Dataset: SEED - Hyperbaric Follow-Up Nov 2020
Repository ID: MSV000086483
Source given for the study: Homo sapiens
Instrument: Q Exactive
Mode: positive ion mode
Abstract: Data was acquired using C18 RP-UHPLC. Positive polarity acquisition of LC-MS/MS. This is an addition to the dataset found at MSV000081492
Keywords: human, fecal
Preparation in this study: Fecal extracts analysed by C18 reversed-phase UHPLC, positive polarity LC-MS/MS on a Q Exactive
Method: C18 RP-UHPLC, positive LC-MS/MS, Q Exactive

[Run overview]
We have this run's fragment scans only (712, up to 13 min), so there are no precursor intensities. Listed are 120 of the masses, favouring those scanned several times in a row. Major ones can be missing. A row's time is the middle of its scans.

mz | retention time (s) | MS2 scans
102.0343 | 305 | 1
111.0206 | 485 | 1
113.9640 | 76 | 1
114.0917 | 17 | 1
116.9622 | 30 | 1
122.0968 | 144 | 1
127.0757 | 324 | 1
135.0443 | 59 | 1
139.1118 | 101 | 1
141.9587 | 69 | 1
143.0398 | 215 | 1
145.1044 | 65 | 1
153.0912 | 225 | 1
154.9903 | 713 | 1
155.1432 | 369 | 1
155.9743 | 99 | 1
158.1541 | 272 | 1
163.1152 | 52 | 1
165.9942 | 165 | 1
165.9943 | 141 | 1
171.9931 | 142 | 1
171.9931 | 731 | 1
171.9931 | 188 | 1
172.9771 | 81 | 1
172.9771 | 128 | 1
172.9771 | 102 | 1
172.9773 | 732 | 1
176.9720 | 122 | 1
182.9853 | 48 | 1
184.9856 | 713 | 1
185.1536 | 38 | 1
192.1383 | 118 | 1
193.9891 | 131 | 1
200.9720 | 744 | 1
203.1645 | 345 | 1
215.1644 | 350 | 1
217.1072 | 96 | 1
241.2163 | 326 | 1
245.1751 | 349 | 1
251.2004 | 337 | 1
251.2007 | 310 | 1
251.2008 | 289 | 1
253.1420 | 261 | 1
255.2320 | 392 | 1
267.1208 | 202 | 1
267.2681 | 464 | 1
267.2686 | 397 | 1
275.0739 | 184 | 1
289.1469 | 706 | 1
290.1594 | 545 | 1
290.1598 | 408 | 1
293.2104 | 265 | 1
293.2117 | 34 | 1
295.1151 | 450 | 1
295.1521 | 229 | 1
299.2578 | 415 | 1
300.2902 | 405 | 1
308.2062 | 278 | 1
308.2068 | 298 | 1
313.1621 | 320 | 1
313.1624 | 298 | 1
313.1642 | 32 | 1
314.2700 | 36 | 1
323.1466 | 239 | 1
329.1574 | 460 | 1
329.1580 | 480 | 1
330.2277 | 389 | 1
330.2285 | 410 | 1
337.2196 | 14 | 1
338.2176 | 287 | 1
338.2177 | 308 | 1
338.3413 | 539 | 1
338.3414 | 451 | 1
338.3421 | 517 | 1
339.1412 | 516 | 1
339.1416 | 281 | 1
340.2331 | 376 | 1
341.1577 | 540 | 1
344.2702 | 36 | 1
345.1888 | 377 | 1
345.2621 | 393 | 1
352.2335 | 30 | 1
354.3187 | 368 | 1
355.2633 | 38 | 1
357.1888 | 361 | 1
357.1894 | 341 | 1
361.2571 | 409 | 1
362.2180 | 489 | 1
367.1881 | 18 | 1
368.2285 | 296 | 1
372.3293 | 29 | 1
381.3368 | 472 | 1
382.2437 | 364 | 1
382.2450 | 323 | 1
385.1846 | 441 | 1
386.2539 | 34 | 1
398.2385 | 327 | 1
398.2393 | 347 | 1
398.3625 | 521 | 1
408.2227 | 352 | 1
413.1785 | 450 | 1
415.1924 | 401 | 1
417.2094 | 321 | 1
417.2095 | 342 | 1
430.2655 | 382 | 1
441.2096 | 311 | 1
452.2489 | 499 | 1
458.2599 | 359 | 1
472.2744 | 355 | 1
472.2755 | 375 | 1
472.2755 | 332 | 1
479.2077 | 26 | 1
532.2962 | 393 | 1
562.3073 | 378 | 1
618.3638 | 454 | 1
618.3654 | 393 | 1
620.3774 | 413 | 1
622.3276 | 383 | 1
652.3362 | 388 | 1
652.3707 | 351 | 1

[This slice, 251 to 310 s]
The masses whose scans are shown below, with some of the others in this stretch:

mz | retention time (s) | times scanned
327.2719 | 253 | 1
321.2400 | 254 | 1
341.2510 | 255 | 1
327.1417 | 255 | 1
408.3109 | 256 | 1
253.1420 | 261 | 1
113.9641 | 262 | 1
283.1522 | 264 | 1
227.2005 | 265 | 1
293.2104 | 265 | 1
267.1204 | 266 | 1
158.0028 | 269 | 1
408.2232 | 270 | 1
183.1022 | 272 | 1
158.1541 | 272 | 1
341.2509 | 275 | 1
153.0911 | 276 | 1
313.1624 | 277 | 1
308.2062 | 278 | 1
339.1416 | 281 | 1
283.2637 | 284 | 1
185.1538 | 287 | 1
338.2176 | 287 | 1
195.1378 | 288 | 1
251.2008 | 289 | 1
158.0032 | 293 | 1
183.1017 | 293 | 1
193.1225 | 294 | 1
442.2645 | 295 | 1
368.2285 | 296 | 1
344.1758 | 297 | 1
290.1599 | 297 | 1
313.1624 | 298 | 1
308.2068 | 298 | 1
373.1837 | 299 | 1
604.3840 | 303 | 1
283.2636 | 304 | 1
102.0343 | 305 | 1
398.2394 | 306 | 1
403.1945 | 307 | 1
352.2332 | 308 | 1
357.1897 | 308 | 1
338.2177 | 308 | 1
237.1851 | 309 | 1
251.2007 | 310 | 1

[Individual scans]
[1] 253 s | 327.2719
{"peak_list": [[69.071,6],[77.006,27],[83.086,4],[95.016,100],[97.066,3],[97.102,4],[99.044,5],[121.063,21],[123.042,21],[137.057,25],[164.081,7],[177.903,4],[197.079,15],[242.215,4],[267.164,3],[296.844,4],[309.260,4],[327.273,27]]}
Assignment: By mass alone: 99.044 C5H7O2+, 69.071 C5H9+.

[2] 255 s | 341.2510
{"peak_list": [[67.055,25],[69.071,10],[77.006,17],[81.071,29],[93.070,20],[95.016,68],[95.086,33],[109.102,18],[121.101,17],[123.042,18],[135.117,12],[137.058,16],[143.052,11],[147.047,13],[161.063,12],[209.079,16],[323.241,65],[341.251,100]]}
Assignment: Tentative formulas, best first: C20H37O2S+ 0.65. Under C20H37O2S+: fragments: 323.241 C20H35OS+, 161.063 C7H13O2S+, 147.047 C6H11O2S+, 143.052 C7H11OS+, 135.117 C10H15+, 121.101 C9H13+, 109.102 C8H13+, 95.086 C7H11+, 95.016 C2H7O2S+, 93.070 C7H9+, 81.071 C6H9+, 77.006 C2H5OS+, 69.071 C5H9+, 67.055 C5H7+. Mass differences fit H2O to 323.241.

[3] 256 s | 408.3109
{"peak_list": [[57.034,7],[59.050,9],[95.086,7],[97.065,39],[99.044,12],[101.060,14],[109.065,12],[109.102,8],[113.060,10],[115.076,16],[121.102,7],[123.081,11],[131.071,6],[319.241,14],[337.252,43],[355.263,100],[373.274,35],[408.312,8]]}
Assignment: Likely 7alpha-hydroxy-3-oxo-5beta-cholan-24-oate, CC(CCC(=O)O)C1CCC2C3C(O)CC4CC(=O)CCC4(C)C3CCC12C or a close isomer (C24H38O4, [M+NH4]+). Likely class: Steroids and steroid derivatives.
Peaks:
  m/z 57.034 C3H5O+
  m/z 59.050 C3H7O+
  m/z 95.086 C7H11+
  m/z 97.065 C6H9O+
  m/z 99.044 C5H7O2+
  m/z 101.060 C5H9O2+
  m/z 109.065 C7H9O+
  m/z 109.102 C8H13+
  m/z 113.060 C6H9O2+
  m/z 115.076 C6H11O2+
  m/z 121.102 C9H13+
  m/z 123.081 C8H11O+
  m/z 131.071 C6H11O3+
  m/z 355.263 C24H35O2+ (2 H2O + NH3 lost)
  m/z 373.274 C24H37O3+ (H2O + NH3 lost)
  m/z 408.312 precursor
Candidates for C24H38O4 [M+NH4]+, with the chance of each:
  7alpha-hydroxy-3-oxo-5beta-cholan-24-oate, CC(CCC(=O)O)C1CCC2C3C(O)CC4CC(=O)CCC4(C)C3CCC12C 0.43
  12alpha-hydroxy-3-oxo-5beta-cholan-24-oate, CC(CCC(=O)O)C1CCC2C3CCC4CC(=O)CCC4(C)C3CC(O)C12C 0.32
  6beta-Hydroxy-3-oxo-5beta-cholan-24-oic Acid, CC(CCC(=O)O)C1CCC2C3CC(O)C4CC(=O)CCC4(C)C3CCC12C 0.10
  something else 0.15

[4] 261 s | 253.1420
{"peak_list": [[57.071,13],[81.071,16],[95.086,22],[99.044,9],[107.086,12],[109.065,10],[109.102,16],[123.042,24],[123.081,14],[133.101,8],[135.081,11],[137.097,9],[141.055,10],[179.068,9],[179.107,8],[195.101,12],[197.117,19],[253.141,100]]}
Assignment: Ion formula probably C12H22NaO4+. The call may need more than this one scan.
Peaks:
  m/z 57.071 C4H9+ (C8H13NaO4 lost)
  m/z 81.071 C6H9+ (C6H13NaO4 lost)
  m/z 95.086 C7H11+ (C5H11NaO4 lost)
  m/z 99.044 C5H7O2+ (C7H15NaO2 lost)
  m/z 107.086 C8H11+
  m/z 109.065 C7H9O+
  m/z 109.102 C8H13+ (C4H9NaO4 lost)
  m/z 123.042 C5H8NaO2+ (C7H14O2 lost)
  m/z 123.081 C8H11O+
  m/z 133.101 C10H13+
  m/z 135.081 C9H11O+
  m/z 137.097 C9H13O+
  m/z 141.055 C7H9O3+
  m/z 179.068 C8H12NaO3+ (C4H10O lost)
  m/z 179.107 C11H15O2+
  m/z 197.117 C11H17O3+
  m/z 253.141 precursor

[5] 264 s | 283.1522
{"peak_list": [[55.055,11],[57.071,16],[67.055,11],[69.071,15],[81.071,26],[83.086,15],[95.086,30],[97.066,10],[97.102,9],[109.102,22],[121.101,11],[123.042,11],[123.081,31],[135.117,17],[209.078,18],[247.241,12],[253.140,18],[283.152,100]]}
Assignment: By mass alone: 121.101 C9H13+, 109.102 C8H13+, 97.102 C7H13+, 97.066 C6H9O+, 95.086 C7H11+, 83.086 C6H11+, 81.071 C6H9+, 69.071 C5H9+, 67.055 C5H7+, 57.071 C4H9+, 55.055 C4H7+.

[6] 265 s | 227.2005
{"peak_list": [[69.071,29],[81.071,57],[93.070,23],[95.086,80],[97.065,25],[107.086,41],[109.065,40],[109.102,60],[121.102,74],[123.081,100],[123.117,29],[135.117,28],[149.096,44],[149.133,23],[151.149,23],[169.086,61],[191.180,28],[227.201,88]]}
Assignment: Likely formula C14H26O2 ([M+H]+, ion C14H27O2+). Likely class: Fatty Acyls.
Peaks:
  m/z 69.071 C5H9+ (C9H18O2 lost)
  m/z 81.071 C6H9+ (C8H18O2 lost)
  m/z 93.070 C7H9+
  m/z 95.086 C7H11+ (C7H16O2 lost)
  m/z 97.065 C6H9O+ (C8H18O lost)
  m/z 107.086 C8H11+
  m/z 109.065 C7H9O+
  m/z 109.102 C8H13+ (C6H14O2 lost)
  m/z 121.102 C9H13+
  m/z 123.081 C8H11O+
  m/z 123.117 C9H15+ (C5H12O2 lost)
  m/z 149.133 C11H17+
  m/z 151.149 C11H19+ (C3H8O2 lost)
  m/z 191.180 C14H23+ (2 H2O lost)
  m/z 227.201 precursor

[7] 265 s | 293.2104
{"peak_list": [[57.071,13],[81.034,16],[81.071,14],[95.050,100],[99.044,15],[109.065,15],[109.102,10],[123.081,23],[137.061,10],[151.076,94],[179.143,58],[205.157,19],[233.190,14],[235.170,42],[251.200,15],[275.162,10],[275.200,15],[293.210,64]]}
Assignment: Tentative formulas, best first: C18H29O3+ 0.82. Under C18H29O3+: fragment formulas: 235.170 C15H23O2+, 179.143 C12H19O+, 151.076 C9H11O2+, 137.061 C8H9O2+, 123.081 C8H11O+, 109.102 C8H13+, 109.065 C7H9O+, 99.044 C5H7O2+, 95.050 C6H7O+, 81.071 C6H9+, 81.034 C5H5O+, 57.071 C4H9+. Mass differences fit H2O to 275.200, C2H2O to 251.200, C2H4O2 to 233.190.

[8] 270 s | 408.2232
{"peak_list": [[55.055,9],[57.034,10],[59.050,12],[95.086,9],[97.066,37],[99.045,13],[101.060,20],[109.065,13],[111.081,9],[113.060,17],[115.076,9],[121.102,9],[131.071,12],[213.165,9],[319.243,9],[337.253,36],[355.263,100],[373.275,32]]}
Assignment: By mass alone: 131.071 C6H11O3+, 121.102 C9H13+, 115.076 C6H11O2+, 113.060 C6H9O2+, 111.081 C7H11O+, 109.065 C7H9O+, 101.060 C5H9O2+, 99.045 C5H7O2+, 97.066 C6H9O+, 95.086 C7H11+, 59.050 C3H7O+, 57.034 C3H5O+.

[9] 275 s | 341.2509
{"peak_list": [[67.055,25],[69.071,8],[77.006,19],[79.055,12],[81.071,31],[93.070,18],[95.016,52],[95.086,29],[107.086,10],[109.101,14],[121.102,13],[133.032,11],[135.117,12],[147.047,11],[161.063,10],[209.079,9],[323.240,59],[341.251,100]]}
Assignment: Tentative formulas, best first: C20H37O2S+ 0.68. Under C20H37O2S+: fragments: 323.240 C20H35OS+, 161.063 C7H13O2S+, 147.047 C6H11O2S+, 135.117 C10H15+, 133.032 C5H9O2S+, 121.102 C9H13+, 109.101 C8H13+, 107.086 C8H11+, 95.086 C7H11+, 95.016 C2H7O2S+, 93.070 C7H9+, 81.071 C6H9+, 79.055 C6H7+, 77.006 C2H5OS+, 69.071 C5H9+, 67.055 C5H7+.

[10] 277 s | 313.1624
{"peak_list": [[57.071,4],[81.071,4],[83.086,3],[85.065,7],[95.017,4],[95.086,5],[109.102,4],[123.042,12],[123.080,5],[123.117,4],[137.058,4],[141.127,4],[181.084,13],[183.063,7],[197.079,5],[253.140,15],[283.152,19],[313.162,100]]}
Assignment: Ion formula probably C14H26NaO6+.
Peaks:
  m/z 57.071 C4H9+
  m/z 81.071 C6H9+
  m/z 83.086 C6H11+
  m/z 85.065 C5H9O+
  m/z 95.086 C7H11+
  m/z 109.102 C8H13+
  m/z 123.042 C5H8NaO2+ (C9H18O4 lost)
  m/z 123.080 C8H11O+
  m/z 123.117 C9H15+ (C5H11NaO6 lost)
  m/z 137.058 C6H10NaO2+ (C8H16O4 lost)
  m/z 141.127 C9H17O+ (C5H9NaO5 lost)
  m/z 181.084 C8H14NaO3+ (C6H12O3 lost)
  m/z 183.063 C7H12NaO4+ (C7H14O2 lost)
  m/z 197.079 C8H14NaO4+ (C6H12O2 lost)
  m/z 283.152 C13H24NaO5+ (CH2O lost)
  m/z 313.162 precursor

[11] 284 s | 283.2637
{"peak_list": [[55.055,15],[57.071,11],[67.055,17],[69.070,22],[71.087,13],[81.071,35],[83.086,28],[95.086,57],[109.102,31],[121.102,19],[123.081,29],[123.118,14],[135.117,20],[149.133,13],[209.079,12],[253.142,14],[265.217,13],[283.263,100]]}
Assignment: Likely formula C18H34O2 ([M+H]+, ion C18H35O2+).
Peaks:
  m/z 55.055 C4H7+
  m/z 57.071 C4H9+
  m/z 67.055 C5H7+
  m/z 69.070 C5H9+
  m/z 71.087 C5H11+
  m/z 81.071 C6H9+
  m/z 83.086 C6H11+
  m/z 95.086 C7H11+ (C11H24O2 lost)
  m/z 109.102 C8H13+ (C10H22O2 lost)
  m/z 121.102 C9H13+
  m/z 123.081 C8H11O+
  m/z 123.118 C9H15+ (C9H20O2 lost)
  m/z 135.117 C10H15+
  m/z 149.133 C11H17+
  m/z 283.263 precursor

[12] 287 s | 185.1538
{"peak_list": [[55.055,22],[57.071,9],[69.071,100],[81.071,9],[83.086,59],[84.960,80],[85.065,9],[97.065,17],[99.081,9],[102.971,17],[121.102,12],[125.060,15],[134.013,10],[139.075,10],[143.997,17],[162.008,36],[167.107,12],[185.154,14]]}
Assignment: Likely formula C11H20O2 ([M+H]+, ion C11H21O2+).
Peaks:
  m/z 55.055 C4H7+ (C7H14O2 lost)
  m/z 57.071 C4H9+ (C7H12O2 lost)
  m/z 69.071 C5H9+ (C6H12O2 lost)
  m/z 81.071 C6H9+ (C5H12O2 lost)
  m/z 83.086 C6H11+ (C5H10O2 lost)
  m/z 85.065 C5H9O+ (C6H12O lost)
  m/z 97.065 C6H9O+ (C5H12O lost)
  m/z 99.081 C6H11O+ (C5H10O lost)
  m/z 121.102 C9H13+
  m/z 185.154 precursor

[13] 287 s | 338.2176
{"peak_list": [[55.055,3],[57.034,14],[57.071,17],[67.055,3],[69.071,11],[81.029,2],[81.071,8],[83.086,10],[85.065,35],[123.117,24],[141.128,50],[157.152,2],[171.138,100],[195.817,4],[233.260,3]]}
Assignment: Likely formula C15H28O7 ([M+NH4]+, ion C15H32NO7+).
Peaks:
  m/z 57.034 C3H5O+
  m/z 57.071 C4H9+
  m/z 69.071 C5H9+
  m/z 81.071 C6H9+
  m/z 83.086 C6H11+
  m/z 85.065 C5H9O+
  m/z 123.117 C9H15+
  m/z 141.128 C9H17O+ (C6H15NO6 lost)
  m/z 171.138 C10H19O2+ (C5H13NO5 lost)

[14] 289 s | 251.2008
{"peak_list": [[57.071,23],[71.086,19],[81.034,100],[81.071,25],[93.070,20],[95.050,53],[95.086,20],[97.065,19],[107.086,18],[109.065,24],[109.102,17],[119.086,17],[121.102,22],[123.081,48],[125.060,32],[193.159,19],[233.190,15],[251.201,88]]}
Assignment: The ion is C16H27O2+.
Peaks:
  m/z 57.071 C4H9+ (C12H18O2 lost)
  m/z 71.086 C5H11+ (C11H16O2 lost)
  m/z 81.034 C5H5O+ (C11H22O lost)
  m/z 81.071 C6H9+ (C10H18O2 lost)
  m/z 93.070 C7H9+ (C9H18O2 lost)
  m/z 95.050 C6H7O+ (C10H20O lost)
  m/z 95.086 C7H11+ (C9H16O2 lost)
  m/z 97.065 C6H9O+ (C10H18O lost)
  m/z 107.086 C8H11+ (C8H16O2 lost)
  m/z 109.065 C7H9O+ (C9H18O lost)
  m/z 109.102 C8H13+ (C8H14O2 lost)
  m/z 119.086 C9H11+ (C7H16O2 lost)
  m/z 121.102 C9H13+ (C7H14O2 lost)
  m/z 123.081 C8H11O+ (C8H16O lost)
  m/z 125.060 C7H9O2+ (C9H18 lost)
  m/z 193.159 C13H21O+ (C3H6O lost)
  m/z 251.201 precursor

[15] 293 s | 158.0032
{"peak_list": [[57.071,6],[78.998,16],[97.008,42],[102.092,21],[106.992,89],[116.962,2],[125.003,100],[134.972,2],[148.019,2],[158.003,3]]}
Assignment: Unassigned.

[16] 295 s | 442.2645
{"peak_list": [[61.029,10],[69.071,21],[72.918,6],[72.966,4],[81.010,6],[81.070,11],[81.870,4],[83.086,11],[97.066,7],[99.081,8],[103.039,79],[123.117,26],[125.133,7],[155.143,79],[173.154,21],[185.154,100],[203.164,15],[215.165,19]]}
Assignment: Likely formula C19H36O10 ([M+NH4]+, ion C19H40NO10+).
Peaks:
  m/z 61.029 C2H5O2+
  m/z 69.071 C5H9+
  m/z 81.070 C6H9+
  m/z 83.086 C6H11+
  m/z 97.066 C6H9O+
  m/z 99.081 C6H11O+
  m/z 103.039 C4H7O3+
  m/z 123.117 C9H15+
  m/z 125.133 C9H17+
  m/z 155.143 C10H19O+
  m/z 173.154 C10H21O2+
  m/z 185.154 C11H21O2+
  m/z 203.164 C11H23O3+
  m/z 215.165 C12H23O3+

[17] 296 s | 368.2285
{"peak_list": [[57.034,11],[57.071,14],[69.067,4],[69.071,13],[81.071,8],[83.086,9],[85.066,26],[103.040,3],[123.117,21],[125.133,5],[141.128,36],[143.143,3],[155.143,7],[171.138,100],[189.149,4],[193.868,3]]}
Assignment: Likely formula C16H30O8 ([M+NH4]+, ion C16H34NO8+).
Peaks:
  m/z 57.034 C3H5O+
  m/z 57.071 C4H9+
  m/z 69.071 C5H9+
  m/z 81.071 C6H9+
  m/z 83.086 C6H11+
  m/z 85.066 C5H9O+
  m/z 123.117 C9H15+
  m/z 125.133 C9H17+
  m/z 141.128 C9H17O+
  m/z 155.143 C10H19O+
  m/z 171.138 C10H19O2+ (C6H15NO6 lost)
  m/z 189.149 C10H21O3+ (C6H13NO5 lost)

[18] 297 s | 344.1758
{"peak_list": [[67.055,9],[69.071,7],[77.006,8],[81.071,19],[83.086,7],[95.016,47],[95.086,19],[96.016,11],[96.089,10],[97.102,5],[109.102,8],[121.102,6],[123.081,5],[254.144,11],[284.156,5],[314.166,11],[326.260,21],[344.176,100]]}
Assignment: Mass differences fit CH2O to 314.166, C2H4O2 to 284.156. By mass alone: 123.081 C8H11O+, 121.102 C9H13+, 109.102 C8H13+, 97.102 C7H13+, 95.086 C7H11+, 83.086 C6H11+, 81.071 C6H9+, 69.071 C5H9+, 67.055 C5H7+.

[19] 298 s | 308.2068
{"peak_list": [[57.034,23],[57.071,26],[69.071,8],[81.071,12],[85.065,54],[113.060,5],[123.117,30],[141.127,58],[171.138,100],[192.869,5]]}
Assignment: The ion is C14H30NO6+.
Peaks:
  m/z 57.034 C3H5O+
  m/z 57.071 C4H9+
  m/z 69.071 C5H9+
  m/z 81.071 C6H9+
  m/z 85.065 C5H9O+
  m/z 113.060 C6H9O2+
  m/z 123.117 C9H15+
  m/z 141.127 C9H17O+ (C5H13NO5 lost)
  m/z 171.138 C10H19O2+ (C4H11NO4 lost)

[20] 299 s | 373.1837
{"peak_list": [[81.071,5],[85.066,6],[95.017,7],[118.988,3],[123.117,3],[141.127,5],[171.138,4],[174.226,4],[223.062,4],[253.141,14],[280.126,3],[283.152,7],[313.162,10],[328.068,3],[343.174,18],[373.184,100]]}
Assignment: Elutes with scan 17, and the two masses fit one molecule, C16H30O8, as [M+NH4]+ there and [M+Na]+ here. That would make the ion C16H30NaO8+.

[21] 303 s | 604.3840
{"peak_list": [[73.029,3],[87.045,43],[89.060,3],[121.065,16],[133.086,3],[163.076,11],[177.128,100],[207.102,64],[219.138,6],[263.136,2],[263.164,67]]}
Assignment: Likely Cc1cc(CCC(=O)OCCOCCOCCOC(=O)CCc2cc(C)c(O)c(C(C)(C)C)c2)cc(C(C)(C)C)c1O (C34H50O8, [M+NH4]+). Likely class: Benzene and substituted derivatives.
Peaks:
  m/z 87.045 C4H7O2+
  m/z 121.065 C8H9O+
  m/z 163.076 C10H11O2+
  m/z 177.128 C12H17O+ (piece *Cc1cc(C)c(O)c(C(C)(C)C)c1)
  m/z 207.102 C12H15O3+
  m/z 219.138 C14H19O2+ (piece *C(=O)CCc1cc(C)c(O)c(C(C)(C)C)c1)
  m/z 263.164 C16H23O3+ (piece *CCOC(=O)CCc1cc(C)c(O)c(C(C)(C)C)c1)
Candidates for C34H50O8 [M+NH4]+, with the chance of each:
  Cc1cc(CCC(=O)OCCOCCOCCOC(=O)CCc2cc(C)c(O)c(C(C)(C)C)c2)cc(C(C)(C)C)c1O 0.84
  something else 0.16

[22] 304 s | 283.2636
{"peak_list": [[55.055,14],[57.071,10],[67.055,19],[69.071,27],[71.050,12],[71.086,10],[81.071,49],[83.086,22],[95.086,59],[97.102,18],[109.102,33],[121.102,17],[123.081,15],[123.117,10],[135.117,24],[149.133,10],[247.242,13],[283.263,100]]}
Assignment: Likely formula C18H34O2 ([M+H]+, ion C18H35O2+).
Peaks:
  m/z 55.055 C4H7+
  m/z 57.071 C4H9+
  m/z 67.055 C5H7+
  m/z 69.071 C5H9+
  m/z 71.050 C4H7O+
  m/z 71.086 C5H11+
  m/z 81.071 C6H9+
  m/z 83.086 C6H11+
  m/z 95.086 C7H11+ (C11H24O2 lost)
  m/z 97.102 C7H13+ (C11H22O2 lost)
  m/z 109.102 C8H13+ (C10H22O2 lost)
  m/z 121.102 C9H13+
  m/z 123.081 C8H11O+
  m/z 123.117 C9H15+ (C9H20O2 lost)
  m/z 135.117 C10H15+
  m/z 149.133 C11H17+
  m/z 247.242 C18H31+ (2 H2O lost)
  m/z 283.263 precursor

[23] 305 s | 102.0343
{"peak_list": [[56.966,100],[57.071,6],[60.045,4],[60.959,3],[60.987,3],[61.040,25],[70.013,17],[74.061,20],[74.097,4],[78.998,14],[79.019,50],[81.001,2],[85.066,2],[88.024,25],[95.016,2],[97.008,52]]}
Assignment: Not annotated.

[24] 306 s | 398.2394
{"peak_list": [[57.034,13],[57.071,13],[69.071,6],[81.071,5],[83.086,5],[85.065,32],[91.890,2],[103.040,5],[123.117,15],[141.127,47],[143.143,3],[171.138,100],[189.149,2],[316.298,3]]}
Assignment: Ion formula probably C17H36NO9+.
Peaks:
  m/z 57.034 C3H5O+
  m/z 57.071 C4H9+
  m/z 69.071 C5H9+
  m/z 81.071 C6H9+
  m/z 83.086 C6H11+
  m/z 85.065 C5H9O+
  m/z 103.040 C4H7O3+
  m/z 123.117 C9H15+
  m/z 141.127 C9H17O+
  m/z 171.138 C10H19O2+

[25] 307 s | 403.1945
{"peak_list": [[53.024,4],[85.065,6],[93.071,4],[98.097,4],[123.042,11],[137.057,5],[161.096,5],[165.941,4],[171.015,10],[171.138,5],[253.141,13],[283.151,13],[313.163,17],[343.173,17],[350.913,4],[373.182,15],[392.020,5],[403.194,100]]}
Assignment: By mass alone: 98.097 C6H12N+, 85.065 C5H9O+.

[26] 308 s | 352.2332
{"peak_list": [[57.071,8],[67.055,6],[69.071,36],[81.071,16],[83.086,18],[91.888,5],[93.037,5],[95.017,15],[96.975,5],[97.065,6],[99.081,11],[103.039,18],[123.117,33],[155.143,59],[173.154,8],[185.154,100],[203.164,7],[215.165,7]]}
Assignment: Likely formula C16H30O7 ([M+NH4]+, ion C16H34NO7+). Likely class: Carboxylic acids and derivatives.
Peaks:
  m/z 57.071 C4H9+
  m/z 67.055 C5H7+
  m/z 69.071 C5H9+
  m/z 81.071 C6H9+
  m/z 83.086 C6H11+
  m/z 97.065 C6H9O+
  m/z 99.081 C6H11O+
  m/z 103.039 C4H7O3+
  m/z 123.117 C9H15+
  m/z 155.143 C10H19O+ (C6H15NO6 lost)
  m/z 173.154 C10H21O2+ (C6H13NO5 lost)
  m/z 185.154 C11H21O2+ (C5H13NO5 lost)
  m/z 203.164 C11H23O3+ (C5H11NO4 lost)
  m/z 215.165 C12H23O3+ (C4H11NO4 lost)

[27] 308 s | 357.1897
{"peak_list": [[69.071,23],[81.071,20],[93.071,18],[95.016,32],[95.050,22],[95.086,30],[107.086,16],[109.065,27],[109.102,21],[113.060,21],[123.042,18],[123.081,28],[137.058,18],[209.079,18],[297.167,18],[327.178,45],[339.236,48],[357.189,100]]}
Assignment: Appears at about the same time as scan 26, and the two masses fit one molecule, C16H30O7, as [M+NH4]+ there and [M+Na]+ here. The ion is then C16H30NaO7+.
Peaks:
  m/z 69.071 C5H9+
  m/z 81.071 C6H9+
  m/z 93.071 C7H9+
  m/z 95.050 C6H7O+
  m/z 95.086 C7H11+
  m/z 107.086 C8H11+
  m/z 109.065 C7H9O+
  m/z 109.102 C8H13+
  m/z 113.060 C6H9O2+
  m/z 123.042 C5H8NaO2+
  m/z 123.081 C8H11O+
  m/z 137.058 C6H10NaO2+
  m/z 209.079 C9H14NaO4+ (C7H16O3 lost)
  m/z 327.178 C15H28NaO6+ (CH2O lost)
  m/z 357.189 precursor

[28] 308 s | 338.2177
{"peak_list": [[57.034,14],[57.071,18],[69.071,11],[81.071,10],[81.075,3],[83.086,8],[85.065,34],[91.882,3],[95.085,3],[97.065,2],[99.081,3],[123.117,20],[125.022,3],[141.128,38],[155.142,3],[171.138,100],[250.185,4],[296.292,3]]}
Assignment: Likely formula C15H28O7 ([M+NH4]+, ion C15H32NO7+).
Peaks:
  m/z 57.034 C3H5O+
  m/z 57.071 C4H9+
  m/z 69.071 C5H9+
  m/z 81.071 C6H9+
  m/z 83.086 C6H11+
  m/z 85.065 C5H9O+
  m/z 123.117 C9H15+
  m/z 141.128 C9H17O+ (C6H15NO6 lost)
  m/z 171.138 C10H19O2+ (C5H13NO5 lost)

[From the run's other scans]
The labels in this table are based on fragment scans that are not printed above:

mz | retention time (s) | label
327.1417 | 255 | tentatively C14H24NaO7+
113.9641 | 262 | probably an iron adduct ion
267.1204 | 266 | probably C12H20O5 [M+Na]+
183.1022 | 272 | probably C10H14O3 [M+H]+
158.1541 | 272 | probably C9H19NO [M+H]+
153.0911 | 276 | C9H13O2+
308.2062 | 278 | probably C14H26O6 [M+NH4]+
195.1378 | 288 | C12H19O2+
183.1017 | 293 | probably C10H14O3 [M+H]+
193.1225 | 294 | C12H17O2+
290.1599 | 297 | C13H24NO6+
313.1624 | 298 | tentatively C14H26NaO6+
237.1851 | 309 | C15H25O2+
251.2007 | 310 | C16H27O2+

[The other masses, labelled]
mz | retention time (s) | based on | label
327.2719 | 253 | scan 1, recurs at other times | unassigned (perhaps background, or a peak's tail)
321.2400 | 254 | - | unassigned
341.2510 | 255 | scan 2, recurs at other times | unassigned (perhaps background, or a peak's tail)
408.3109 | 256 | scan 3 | likely 7alpha-hydroxy-3-oxo-5beta-cholan-24-oate or an isomer, C24H38O4 [M+NH4]+
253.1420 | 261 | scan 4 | tentatively C12H22NaO4+
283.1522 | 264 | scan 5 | unassigned
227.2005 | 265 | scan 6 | probably C14H26O2 [M+H]+
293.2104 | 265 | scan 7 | unassigned
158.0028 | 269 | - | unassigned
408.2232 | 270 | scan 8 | unassigned
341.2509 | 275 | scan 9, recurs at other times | unassigned (perhaps background, or a peak's tail)
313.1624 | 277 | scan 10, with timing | probably [M+Na]+ of the molecule that gives 308.2062 (C14H26O6)
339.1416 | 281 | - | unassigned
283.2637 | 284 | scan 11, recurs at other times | probably C18H34O2 [M+H]+ (perhaps background, or a peak's tail)
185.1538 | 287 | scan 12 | probably C11H20O2 [M+H]+
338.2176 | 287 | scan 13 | probably C15H28O7 [M+NH4]+
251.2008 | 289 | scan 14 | C16H27O2+
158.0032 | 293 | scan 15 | unassigned
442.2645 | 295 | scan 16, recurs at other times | probably C19H36O10 [M+NH4]+ (perhaps background, or a peak's tail)
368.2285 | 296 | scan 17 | probably C16H30O8 [M+NH4]+
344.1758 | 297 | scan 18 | unassigned
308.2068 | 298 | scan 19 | C14H30NO6+
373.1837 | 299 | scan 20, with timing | probably [M+Na]+ of the molecule that gives 368.2285 (C16H30O8)
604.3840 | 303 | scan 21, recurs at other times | likely Cc1cc(CCC(=O)OCCOCCOCCOC(=O)CCc2cc(C)c(O)c(C(C)(C)C)c2)cc(C(C)(C)C)c1O, C34H50O8 [M+NH4]+, usually a lab contaminant (perhaps background, or a peak's tail)
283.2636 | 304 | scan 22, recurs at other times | probably C18H34O2 [M+H]+ (perhaps background, or a peak's tail)
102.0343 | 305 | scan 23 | unassigned
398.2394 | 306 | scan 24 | tentatively C17H36NO9+
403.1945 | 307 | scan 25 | unassigned
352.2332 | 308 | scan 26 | probably C16H30O7 [M+NH4]+
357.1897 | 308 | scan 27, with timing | probably [M+Na]+ of the molecule that gives 352.2332 (C16H30O7)
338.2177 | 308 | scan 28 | probably C15H28O7 [M+NH4]+

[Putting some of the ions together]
- At 278 s, 2 masses probably come from one molecule, C14H26O6: 308.2062 [M+NH4]+ and 313.1624 [M+Na]+.
- At 296 s, 2 masses probably come from one molecule, C16H30O8: 368.2285 [M+NH4]+ and 373.1837 [M+Na]+.
- At 308 s, 2 masses probably come from one molecule, C16H30O7: 352.2332 [M+NH4]+ and 357.1897 [M+Na]+.